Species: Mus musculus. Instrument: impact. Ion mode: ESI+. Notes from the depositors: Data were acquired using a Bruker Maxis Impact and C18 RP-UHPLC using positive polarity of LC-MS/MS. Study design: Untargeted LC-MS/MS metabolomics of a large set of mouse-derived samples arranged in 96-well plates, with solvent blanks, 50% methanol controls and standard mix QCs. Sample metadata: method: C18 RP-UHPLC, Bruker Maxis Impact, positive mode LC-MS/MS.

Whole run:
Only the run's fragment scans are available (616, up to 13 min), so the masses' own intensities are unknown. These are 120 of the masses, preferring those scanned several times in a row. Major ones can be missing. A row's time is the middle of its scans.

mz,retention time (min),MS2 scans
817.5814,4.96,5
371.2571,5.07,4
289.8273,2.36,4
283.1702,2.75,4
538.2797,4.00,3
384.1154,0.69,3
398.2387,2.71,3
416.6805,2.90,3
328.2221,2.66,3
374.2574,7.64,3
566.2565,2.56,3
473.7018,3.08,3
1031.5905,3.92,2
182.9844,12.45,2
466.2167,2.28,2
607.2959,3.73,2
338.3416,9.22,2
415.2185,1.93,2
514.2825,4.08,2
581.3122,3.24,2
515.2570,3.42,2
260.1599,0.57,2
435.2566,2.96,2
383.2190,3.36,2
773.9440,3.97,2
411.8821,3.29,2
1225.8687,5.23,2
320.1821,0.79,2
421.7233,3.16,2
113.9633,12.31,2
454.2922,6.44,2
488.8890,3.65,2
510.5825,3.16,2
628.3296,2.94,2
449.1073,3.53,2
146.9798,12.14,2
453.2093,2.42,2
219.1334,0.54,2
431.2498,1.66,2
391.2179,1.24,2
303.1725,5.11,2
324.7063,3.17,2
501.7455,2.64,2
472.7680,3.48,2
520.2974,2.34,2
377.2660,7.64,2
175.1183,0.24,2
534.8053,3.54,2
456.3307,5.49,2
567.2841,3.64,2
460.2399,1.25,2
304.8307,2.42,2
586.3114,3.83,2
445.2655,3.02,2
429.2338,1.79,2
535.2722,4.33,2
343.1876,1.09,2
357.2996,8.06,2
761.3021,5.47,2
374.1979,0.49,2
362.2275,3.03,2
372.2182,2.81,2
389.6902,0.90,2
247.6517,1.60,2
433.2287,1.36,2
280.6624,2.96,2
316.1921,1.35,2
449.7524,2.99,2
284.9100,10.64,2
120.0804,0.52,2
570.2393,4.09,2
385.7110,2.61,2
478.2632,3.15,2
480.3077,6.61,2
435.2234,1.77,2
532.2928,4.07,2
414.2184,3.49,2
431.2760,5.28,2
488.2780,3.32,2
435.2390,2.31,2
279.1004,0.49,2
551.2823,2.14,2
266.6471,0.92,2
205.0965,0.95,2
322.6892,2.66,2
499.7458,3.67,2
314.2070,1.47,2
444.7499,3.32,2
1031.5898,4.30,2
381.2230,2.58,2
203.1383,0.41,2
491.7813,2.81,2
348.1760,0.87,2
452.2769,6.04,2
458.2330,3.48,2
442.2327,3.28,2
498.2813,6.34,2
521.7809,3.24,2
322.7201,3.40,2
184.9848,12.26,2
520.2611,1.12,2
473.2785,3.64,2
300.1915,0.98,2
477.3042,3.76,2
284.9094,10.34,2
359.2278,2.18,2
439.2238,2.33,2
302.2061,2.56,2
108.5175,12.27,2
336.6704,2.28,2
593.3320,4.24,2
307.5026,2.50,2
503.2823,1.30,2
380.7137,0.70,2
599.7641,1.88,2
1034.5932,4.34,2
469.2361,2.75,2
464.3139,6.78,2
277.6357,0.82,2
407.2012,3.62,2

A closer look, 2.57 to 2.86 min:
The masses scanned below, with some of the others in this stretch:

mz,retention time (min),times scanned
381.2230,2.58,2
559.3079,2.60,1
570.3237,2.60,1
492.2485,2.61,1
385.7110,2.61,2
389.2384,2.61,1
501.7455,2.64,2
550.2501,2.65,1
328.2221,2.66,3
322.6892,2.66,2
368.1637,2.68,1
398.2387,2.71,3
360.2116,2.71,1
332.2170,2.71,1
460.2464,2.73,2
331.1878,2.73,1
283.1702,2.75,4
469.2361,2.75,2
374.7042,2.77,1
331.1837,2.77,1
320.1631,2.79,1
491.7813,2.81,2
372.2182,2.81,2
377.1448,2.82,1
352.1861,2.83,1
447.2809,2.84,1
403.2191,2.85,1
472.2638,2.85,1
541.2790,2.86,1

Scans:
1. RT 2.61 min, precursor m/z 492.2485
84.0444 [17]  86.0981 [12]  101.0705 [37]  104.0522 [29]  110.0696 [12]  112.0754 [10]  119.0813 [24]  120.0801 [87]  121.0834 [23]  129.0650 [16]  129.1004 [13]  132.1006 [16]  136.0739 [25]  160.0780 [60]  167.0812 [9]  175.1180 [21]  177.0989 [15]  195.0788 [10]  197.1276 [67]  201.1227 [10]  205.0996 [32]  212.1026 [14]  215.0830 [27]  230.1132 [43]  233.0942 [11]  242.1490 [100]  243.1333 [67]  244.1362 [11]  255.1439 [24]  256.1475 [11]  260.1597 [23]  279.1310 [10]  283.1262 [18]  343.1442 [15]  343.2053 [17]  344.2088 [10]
Ion C20H38N5O7S+, likely [M+H]+ of C20H37N5O7S; structure open.
Ranked candidates for C20H37N5O7S [M+H]+: 0.08 CSCCC(N)C(=O)NC(C(=O)NC(CCC(N)=O)C(=O)NC(CC(C)C)C(=O)O)C(C)O (in silico); 0.04 CCC(C)C(NC(=O)C(CCC(N)=O)NC(=O)C(NC(=O)C(N)CCSC)C(C)O)C(=O)O (in silico); 0.88 none of these
Assigned peaks: 84.0444 C4H6NO+; 101.0705 C4H9N2O+; 104.0522 C4H10NS+; 112.0754 C6H10NO+; 119.0813 C4H11N2O2+; 129.0650 C5H9N2O2+; 132.1006 C6H14NO2+; 136.0739 C6H8N4+•; 160.0780 C7H14NOS+; 167.0812 C8H11N2O2+; 197.1276 C10H17N2O2+; 201.1227 C9H17N2O3+; 212.1026 C9H14N3O3+; 215.0830 C9H15N2O2S+; 230.1132 C9H16N3O4+; 242.1490 C11H20N3O3+; 243.1333 C11H19N2O4+; 260.1597 C11H22N3O4+; 344.2088 C15H30N5O2S+

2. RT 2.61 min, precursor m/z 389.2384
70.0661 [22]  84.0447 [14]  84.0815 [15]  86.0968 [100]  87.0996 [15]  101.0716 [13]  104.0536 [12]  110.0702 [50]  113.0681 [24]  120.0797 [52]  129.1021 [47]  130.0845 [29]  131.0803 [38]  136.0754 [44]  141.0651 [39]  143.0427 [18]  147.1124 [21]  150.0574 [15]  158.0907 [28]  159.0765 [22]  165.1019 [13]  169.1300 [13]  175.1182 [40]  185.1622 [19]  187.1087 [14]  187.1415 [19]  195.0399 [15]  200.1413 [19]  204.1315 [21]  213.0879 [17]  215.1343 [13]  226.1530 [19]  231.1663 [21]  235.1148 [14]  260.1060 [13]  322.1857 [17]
Tentative composition C17H33N4O6+.
Assigned peaks: 84.0447 C4H6NO+; 86.0968 C5H12N+; 110.0702 C5H8N3+; 131.0803 C5H11N2O2+; 136.0754 C8H10NO+; 141.0651 C6H9N2O2+; 158.0907 C6H12N3O2+; 159.0765 C6H11N2O3+; 165.1019 C9H13N2O+; 187.1087 C11H13N3+•; 195.0399 C8H7N2O4+; 213.0879 C12H11N3O+•; 226.1530 C11H20N3O2+

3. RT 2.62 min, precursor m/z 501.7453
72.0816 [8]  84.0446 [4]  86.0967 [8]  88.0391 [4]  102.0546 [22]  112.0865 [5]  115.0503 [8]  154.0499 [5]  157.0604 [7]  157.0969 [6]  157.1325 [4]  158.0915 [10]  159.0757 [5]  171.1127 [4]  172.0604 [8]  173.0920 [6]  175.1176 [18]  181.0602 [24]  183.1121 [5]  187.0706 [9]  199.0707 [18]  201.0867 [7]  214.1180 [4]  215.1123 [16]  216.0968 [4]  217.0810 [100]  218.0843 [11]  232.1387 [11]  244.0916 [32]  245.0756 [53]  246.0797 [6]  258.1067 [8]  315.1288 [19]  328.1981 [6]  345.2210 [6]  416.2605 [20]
Small ions: 158.0915 C6H12N3O2+, 154.0499 C7H8NO3+, 102.0546 C4H8NO2+, 86.0967 C5H12N+. No formula scored well. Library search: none.

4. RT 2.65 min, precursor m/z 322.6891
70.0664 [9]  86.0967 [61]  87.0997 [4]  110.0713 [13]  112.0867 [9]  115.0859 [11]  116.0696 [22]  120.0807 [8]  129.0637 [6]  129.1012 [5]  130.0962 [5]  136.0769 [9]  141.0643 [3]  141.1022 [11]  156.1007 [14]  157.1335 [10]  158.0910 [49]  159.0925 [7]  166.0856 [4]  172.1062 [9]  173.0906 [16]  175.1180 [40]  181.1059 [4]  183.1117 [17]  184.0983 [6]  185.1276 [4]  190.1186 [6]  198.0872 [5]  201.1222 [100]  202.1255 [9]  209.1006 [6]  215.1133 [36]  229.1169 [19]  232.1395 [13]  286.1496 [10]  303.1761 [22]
Small ions: 116.0696 C5H10NO2+, 115.0859 C5H11N2O+, 86.0967 C5H12N+. Often a marker: 86.0967 (leucine or isoleucine immonium); isomers are possible. No formula scored well. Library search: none.

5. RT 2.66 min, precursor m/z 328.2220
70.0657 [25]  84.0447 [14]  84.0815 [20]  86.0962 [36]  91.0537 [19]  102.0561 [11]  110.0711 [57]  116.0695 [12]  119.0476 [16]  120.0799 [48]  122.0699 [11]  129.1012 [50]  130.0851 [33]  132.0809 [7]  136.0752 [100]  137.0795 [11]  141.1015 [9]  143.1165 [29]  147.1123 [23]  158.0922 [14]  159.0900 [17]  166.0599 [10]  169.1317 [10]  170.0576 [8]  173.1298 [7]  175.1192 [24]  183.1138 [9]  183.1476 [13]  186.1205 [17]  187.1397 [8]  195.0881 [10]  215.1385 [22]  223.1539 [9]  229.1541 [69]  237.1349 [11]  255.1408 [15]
Ion C16H30N3O4+, likely [M+H]+ of C16H29N3O4; structure open.
Ranked candidates for C16H29N3O4 [M+H]+: 0.15 Diprotin B, CC(C)CC(NC(=O)C1CCCN1C(=O)C(N)C(C)C)C(=O)O; 0.11 CCC(C)C(NC(=O)C1CCCN1C(=O)C(N)C(C)C)C(=O)O; 0.74 none of these
Assigned peaks: 70.0657 C4H8N+; 84.0447 C4H6NO+; 86.0962 C5H12N+; 91.0537 C7H7+; 110.0711 C5H8N3+; 116.0695 C5H10NO2+; 122.0699 C6H8N3+; 130.0851 C6H12NO2+; 132.0809 C9H10N+; 136.0752 C8H10NO+; 141.1015 C7H13N2O+; 143.1165 C7H15N2O+; 158.0922 C6H12N3O2+; 159.0900 C10H11N2+; 166.0599 C7H8N3O2+; 183.1476 C10H19N2O+; 215.1385 C10H19N2O3+; 229.1541 C11H21N2O3+ loss of C5H9NO; 237.1349 C13H19NO3+•

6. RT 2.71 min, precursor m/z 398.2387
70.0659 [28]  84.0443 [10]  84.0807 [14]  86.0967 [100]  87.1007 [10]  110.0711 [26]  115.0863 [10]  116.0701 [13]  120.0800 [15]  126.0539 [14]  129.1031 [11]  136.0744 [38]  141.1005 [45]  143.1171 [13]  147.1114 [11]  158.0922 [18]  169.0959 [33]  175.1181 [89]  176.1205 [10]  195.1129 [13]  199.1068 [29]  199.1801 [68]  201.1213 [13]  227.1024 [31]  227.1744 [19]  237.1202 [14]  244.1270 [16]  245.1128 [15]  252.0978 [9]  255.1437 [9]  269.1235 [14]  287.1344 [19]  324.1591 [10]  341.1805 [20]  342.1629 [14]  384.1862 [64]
Small ions: 116.0701 C5H10NO2+, 115.0863 C5H11N2O+, 86.0967 C5H12N+, 84.0807 C5H10N+, 84.0443 C4H6NO+. Often a marker: 86.0967 (leucine or isoleucine immonium); isomers are possible. Ranked ion formulas (unconfirmed): C18H32N5O5+ 0.09. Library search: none.

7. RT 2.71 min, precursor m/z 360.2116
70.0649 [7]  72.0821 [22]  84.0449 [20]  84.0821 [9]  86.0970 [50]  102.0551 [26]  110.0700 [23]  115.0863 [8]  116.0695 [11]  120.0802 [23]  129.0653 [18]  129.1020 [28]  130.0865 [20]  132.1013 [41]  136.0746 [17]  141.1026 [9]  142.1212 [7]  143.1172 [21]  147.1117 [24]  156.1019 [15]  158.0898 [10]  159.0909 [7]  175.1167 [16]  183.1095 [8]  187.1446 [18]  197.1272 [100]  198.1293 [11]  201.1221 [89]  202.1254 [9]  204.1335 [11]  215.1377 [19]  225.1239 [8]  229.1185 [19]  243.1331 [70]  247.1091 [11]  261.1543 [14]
Ion C16H30N3O6+, likely [M+H]+ of C16H29N3O6; structure open.
Ranked candidates for C16H29N3O6 [M+H]+: 0.11 Val-Glu-Leu, CC(C)CC(NC(=O)C(CCC(=O)O)NC(=O)C(N)C(C)C)C(=O)O; 0.06 Glu-Leu-Val, CC(C)CC(NC(=O)C(N)CCC(=O)O)C(=O)NC(C(=O)O)C(C)C; 0.06 Val-Glu-Ile, CCC(C)C(NC(=O)C(CCC(=O)O)NC(=O)C(N)C(C)C)C(=O)O; 0.04 Glu-Val-Leu, CC(C)CC(NC(=O)C(NC(=O)C(N)CCC(=O)O)C(C)C)C(=O)O; 0.03 Glu-Ile-Val, CCC(C)C(NC(=O)C(N)CCC(=O)O)C(=O)NC(C(=O)O)C(C)C; 0.70 none of these
Assigned peaks: 70.0649 C4H8N+; 84.0449 C4H6NO+; 86.0970 C5H12N+; 102.0551 C4H8NO2+; 110.0700 C5H8N3+; 115.0863 C5H11N2O+; 116.0695 C5H10NO2+; 129.0653 C5H9N2O2+; 130.0865 C6H12NO2+; 132.1013 C6H14NO2+; 136.0746 C8H10NO+; 141.1026 C7H13N2O+; 142.1212 C8H16NO+; 143.1172 C7H15N2O+; 156.1019 C8H14NO2+; 159.0909 C10H11N2+; 197.1272 C10H17N2O2+; 201.1221 C9H17N2O3+; 204.1335 C8H18N3O3+; 215.1377 C10H19N2O3+; 243.1331 C11H19N2O4+

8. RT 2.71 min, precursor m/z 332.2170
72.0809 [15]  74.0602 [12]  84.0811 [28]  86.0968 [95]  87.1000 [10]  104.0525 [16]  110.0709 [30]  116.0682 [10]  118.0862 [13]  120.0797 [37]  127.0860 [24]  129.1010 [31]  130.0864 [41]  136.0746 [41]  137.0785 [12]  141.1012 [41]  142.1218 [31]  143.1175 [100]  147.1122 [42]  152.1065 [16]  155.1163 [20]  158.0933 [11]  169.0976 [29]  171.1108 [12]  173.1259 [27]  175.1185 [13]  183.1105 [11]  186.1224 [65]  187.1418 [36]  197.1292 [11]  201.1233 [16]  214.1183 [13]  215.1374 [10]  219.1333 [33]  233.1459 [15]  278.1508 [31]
Tentative composition C15H30N3O5+.
Ranked candidates for C15H29N3O5 [M+H]+: 0.07 Leu-Thr-Val, CC(C)CC(N)C(=O)NC(C(=O)NC(C(=O)O)C(C)C)C(C)O; 0.05 Ile-Thr-Val, CCC(C)C(N)C(=O)NC(C(=O)NC(C(=O)O)C(C)C)C(C)O; 0.04 CCC(C)C(N)C(=O)NC(CCO)C(=O)NC(C(=O)O)C(C)C (in silico); 0.84 none of these
Assigned peaks: 72.0809 C4H10N+; 74.0602 C3H8NO+; 84.0811 C5H10N+; 86.0968 C5H12N+; 110.0709 C5H8N3+; 118.0862 C5H12NO2+; 127.0860 C6H11N2O+; 130.0864 C6H12NO2+; 136.0746 C8H10NO+; 141.1012 C7H13N2O+; 142.1218 C8H16NO+; 143.1175 C7H15N2O+; 152.1065 C9H14NO+; 155.1163 C8H15N2O+; 186.1224 C8H16N3O2+; 201.1233 C9H17N2O3+; 214.1183 C9H16N3O3+; 215.1374 C10H19N2O3+; 219.1333 C9H19N2O4+

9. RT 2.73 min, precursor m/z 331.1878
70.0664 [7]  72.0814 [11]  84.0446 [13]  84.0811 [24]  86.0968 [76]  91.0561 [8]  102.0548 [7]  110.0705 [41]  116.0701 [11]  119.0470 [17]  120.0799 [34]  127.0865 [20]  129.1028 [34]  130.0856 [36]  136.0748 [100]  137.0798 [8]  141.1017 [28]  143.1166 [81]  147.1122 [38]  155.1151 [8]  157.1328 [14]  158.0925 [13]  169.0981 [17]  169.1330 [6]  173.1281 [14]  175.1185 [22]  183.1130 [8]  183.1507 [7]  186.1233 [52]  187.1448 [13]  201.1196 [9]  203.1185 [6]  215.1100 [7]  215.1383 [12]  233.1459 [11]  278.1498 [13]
Small ions: 169.1330 C9H17N2O+, 157.1328 C8H17N2O+, 141.1017 C7H13N2O+, 127.0865 C6H11N2O+, 116.0701 C5H10NO2+, 110.0705 C5H8N3+, 102.0548 C4H8NO2+, 86.0968 C5H12N+, 84.0811 C5H10N+, 84.0446 C4H6NO+. Often a marker: 110.0705 (histidine immonium), 86.0968 (leucine or isoleucine immonium), 84.0811 (lysine or pipecolate immonium); isomers are possible. No formula scored well. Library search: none.

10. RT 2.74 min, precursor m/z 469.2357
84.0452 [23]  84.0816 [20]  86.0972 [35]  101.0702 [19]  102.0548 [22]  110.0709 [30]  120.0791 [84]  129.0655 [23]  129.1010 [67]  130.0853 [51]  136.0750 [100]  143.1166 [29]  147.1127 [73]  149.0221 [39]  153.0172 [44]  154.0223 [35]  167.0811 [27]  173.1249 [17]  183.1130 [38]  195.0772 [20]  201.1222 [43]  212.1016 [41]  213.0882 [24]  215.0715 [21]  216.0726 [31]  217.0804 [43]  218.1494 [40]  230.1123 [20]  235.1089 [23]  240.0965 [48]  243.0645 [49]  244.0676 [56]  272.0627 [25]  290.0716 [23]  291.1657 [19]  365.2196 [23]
Small ions: 129.0655 C5H9N2O2+, 102.0548 C4H8NO2+, 101.0702 C4H9N2O+. No formula scored well. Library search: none.

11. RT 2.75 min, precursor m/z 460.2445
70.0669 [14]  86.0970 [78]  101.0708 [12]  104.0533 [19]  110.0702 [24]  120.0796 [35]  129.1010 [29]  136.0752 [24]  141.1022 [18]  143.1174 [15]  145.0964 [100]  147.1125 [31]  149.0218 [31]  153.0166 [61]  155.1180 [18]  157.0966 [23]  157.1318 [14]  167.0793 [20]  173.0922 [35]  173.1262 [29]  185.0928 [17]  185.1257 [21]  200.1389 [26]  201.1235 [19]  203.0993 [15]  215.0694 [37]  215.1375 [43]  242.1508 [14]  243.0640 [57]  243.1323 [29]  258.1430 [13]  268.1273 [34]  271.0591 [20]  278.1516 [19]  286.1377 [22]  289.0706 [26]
Small ions: 157.0966 C7H13N2O2+, 155.1180 C8H15N2O+, 145.0964 C6H13N2O2+, 143.1174 C7H15N2O+, 141.1022 C7H13N2O+, 136.0752 C8H10NO+, 110.0702 C5H8N3+, 101.0708 C4H9N2O+. Often a marker: 136.0752 (tyrosine immonium), 110.0702 (histidine immonium); isomers are possible. No formula scored well. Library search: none.

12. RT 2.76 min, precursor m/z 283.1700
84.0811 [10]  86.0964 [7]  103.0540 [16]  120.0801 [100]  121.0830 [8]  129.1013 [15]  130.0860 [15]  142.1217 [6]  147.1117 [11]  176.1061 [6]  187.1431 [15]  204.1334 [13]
Small ions: 103.0540 C8H7+, 86.0964 C5H12N+, 84.0811 C5H10N+. No formula scored well. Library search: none.

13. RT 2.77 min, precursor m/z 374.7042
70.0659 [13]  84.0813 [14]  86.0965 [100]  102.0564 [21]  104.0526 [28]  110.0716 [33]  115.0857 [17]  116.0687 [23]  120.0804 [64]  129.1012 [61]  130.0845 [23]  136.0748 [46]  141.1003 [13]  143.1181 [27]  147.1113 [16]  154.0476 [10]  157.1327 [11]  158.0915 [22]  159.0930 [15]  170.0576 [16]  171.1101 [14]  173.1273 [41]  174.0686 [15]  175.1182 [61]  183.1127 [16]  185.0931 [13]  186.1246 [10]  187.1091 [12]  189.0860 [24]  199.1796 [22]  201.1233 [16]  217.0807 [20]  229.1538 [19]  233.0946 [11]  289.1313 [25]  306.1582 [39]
Small ions: 158.0915 C6H12N3O2+, 115.0857 C5H11N2O+, 86.0965 C5H12N+. Often a marker: 86.0965 (leucine or isoleucine immonium); isomers are possible. No formula scored well. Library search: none.

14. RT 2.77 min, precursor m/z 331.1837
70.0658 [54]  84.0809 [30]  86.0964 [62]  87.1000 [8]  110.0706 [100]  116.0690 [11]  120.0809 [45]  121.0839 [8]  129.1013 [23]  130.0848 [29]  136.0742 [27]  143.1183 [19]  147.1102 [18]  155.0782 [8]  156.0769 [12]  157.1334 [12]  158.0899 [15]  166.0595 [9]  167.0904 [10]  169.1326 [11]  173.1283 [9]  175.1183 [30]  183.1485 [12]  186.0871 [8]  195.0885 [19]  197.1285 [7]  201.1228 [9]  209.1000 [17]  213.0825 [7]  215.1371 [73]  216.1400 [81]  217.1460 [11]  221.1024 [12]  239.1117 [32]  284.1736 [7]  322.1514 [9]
Small ions: 157.1334 C8H17N2O+, 110.0706 C5H8N3+, 86.0964 C5H12N+, 84.0809 C5H10N+. Often a marker: 110.0706 (histidine immonium), 86.0964 (leucine or isoleucine immonium), 84.0809 (lysine or pipecolate immonium); isomers are possible. No formula scored well. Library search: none.

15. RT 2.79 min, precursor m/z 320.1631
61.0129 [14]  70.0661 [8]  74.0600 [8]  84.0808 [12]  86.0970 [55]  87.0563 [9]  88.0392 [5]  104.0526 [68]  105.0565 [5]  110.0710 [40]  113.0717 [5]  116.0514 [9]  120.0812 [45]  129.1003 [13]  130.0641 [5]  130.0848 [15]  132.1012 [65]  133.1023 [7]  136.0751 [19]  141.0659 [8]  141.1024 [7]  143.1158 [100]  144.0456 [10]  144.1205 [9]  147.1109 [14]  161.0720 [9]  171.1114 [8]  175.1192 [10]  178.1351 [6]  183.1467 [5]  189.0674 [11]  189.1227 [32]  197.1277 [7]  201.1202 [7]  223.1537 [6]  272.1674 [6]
Small ions: 141.1024 C7H13N2O+, 136.0751 C8H10NO+, 88.0392 C3H6NO2+, 84.0808 C5H10N+, 74.0600 C3H8NO+. Often a marker: 136.0751 (tyrosine immonium); isomers are possible. No formula scored well. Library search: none.

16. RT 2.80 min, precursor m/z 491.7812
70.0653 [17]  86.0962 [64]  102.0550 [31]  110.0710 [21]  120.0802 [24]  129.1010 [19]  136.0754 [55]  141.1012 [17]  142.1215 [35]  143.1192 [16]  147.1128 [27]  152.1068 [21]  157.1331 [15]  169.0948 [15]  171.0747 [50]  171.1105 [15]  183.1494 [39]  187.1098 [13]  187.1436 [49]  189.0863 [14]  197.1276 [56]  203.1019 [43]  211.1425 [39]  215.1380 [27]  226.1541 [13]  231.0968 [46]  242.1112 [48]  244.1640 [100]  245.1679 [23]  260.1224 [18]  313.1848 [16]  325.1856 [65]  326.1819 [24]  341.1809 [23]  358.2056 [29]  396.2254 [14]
Small ions: 157.1331 C8H17N2O+, 152.1068 C9H14NO+, 136.0754 C8H10NO+, 102.0550 C4H8NO2+, 86.0962 C5H12N+, 70.0653 C4H8N+. Often a marker: 136.0754 (tyrosine immonium), 86.0962 (leucine or isoleucine immonium), 70.0653 (proline immonium); isomers are possible. No formula scored well. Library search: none.

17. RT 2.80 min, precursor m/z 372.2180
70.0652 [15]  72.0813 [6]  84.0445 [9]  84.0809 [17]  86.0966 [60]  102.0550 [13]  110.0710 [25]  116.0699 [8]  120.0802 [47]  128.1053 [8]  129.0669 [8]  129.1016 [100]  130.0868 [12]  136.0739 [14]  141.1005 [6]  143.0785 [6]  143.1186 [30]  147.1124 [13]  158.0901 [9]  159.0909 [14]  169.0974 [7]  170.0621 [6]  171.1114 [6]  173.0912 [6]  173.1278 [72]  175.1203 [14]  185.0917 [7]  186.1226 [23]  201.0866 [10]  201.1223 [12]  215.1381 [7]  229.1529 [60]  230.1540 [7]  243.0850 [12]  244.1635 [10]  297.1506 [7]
Small ions: 159.0909 C10H11N2+, 116.0699 C5H10NO2+, 102.0550 C4H8NO2+, 86.0966 C5H12N+, 84.0809 C5H10N+, 84.0445 C4H6NO+, 70.0652 C4H8N+. Often a marker: 86.0966 (leucine or isoleucine immonium), 84.0809 (lysine or pipecolate immonium); isomers are possible. No formula scored well. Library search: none.

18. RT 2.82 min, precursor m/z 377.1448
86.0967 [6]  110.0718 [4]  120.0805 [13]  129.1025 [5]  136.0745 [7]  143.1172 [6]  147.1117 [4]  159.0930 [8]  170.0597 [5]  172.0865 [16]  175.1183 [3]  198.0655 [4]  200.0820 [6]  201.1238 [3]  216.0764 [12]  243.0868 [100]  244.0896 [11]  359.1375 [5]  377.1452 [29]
[M+H]+ of C17H20N4O6, probably Riboflavin, Cc1cc2nc3c(=O)[nH]c(=O)nc-3n(CC(O)C(O)C(O)CO)c2cc1C. Class: Pteridines and derivatives.
Ranked candidates for C17H20N4O6 [M+H]+: 0.90 Riboflavin, Cc1cc2nc3c(=O)[nH]c(=O)nc-3n(CC(O)C(O)C(O)CO)c2cc1C; 0.10 none of these
Assigned peaks: 86.0967 C5H12N+; 136.0745 C8H10NO+; 143.1172 C7H15N2O+; 170.0597 C11H8NO+; 172.0865 C10H10N3+; 198.0655 C11H8N3O+; 216.0764 C11H10N3O2+; 243.0868 C12H11N4O2+; 377.1452 precursor

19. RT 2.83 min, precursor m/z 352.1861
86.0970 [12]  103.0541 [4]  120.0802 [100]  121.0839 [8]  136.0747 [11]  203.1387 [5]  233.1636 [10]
Tentatively Phe-Ser-Val, CC(C)C(NC(=O)C(CO)NC(=O)C(N)Cc1ccccc1)C(=O)O or a related isomer (C17H25N3O5, [M+H]+).
Assigned peaks: 86.0970 C5H12N+; 103.0541 C8H7+; 136.0747 C8H10NO+; 203.1387 C9H19N2O3+; 233.1636 C14H21N2O+

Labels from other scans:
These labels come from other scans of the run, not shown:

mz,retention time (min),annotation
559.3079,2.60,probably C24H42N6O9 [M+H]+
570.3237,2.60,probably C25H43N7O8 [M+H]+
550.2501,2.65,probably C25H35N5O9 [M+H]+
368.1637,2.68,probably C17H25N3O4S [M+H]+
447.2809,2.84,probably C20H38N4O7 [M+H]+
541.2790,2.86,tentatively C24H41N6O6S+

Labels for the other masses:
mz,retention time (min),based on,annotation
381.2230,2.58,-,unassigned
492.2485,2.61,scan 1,probably C20H37N5O7S [M+H]+
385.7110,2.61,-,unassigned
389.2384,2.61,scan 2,tentatively C17H33N4O6+
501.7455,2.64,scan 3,unassigned
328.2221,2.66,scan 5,probably C16H29N3O4 [M+H]+
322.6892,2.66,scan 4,unassigned
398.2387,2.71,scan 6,unassigned
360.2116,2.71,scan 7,probably C16H29N3O6 [M+H]+
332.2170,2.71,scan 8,tentatively C15H30N3O5+
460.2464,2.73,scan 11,unassigned
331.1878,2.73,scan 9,unassigned
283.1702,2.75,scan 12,unassigned
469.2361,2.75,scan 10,unassigned
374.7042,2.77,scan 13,unassigned
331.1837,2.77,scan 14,unassigned
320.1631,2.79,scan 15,unassigned
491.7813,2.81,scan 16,unassigned
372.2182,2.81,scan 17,unassigned
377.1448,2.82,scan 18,"likely Riboflavin, C17H20N4O6 [M+H]+"
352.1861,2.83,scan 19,"tentatively Phe-Ser-Val or an isomer, C17H25N3O5 [M+H]+"
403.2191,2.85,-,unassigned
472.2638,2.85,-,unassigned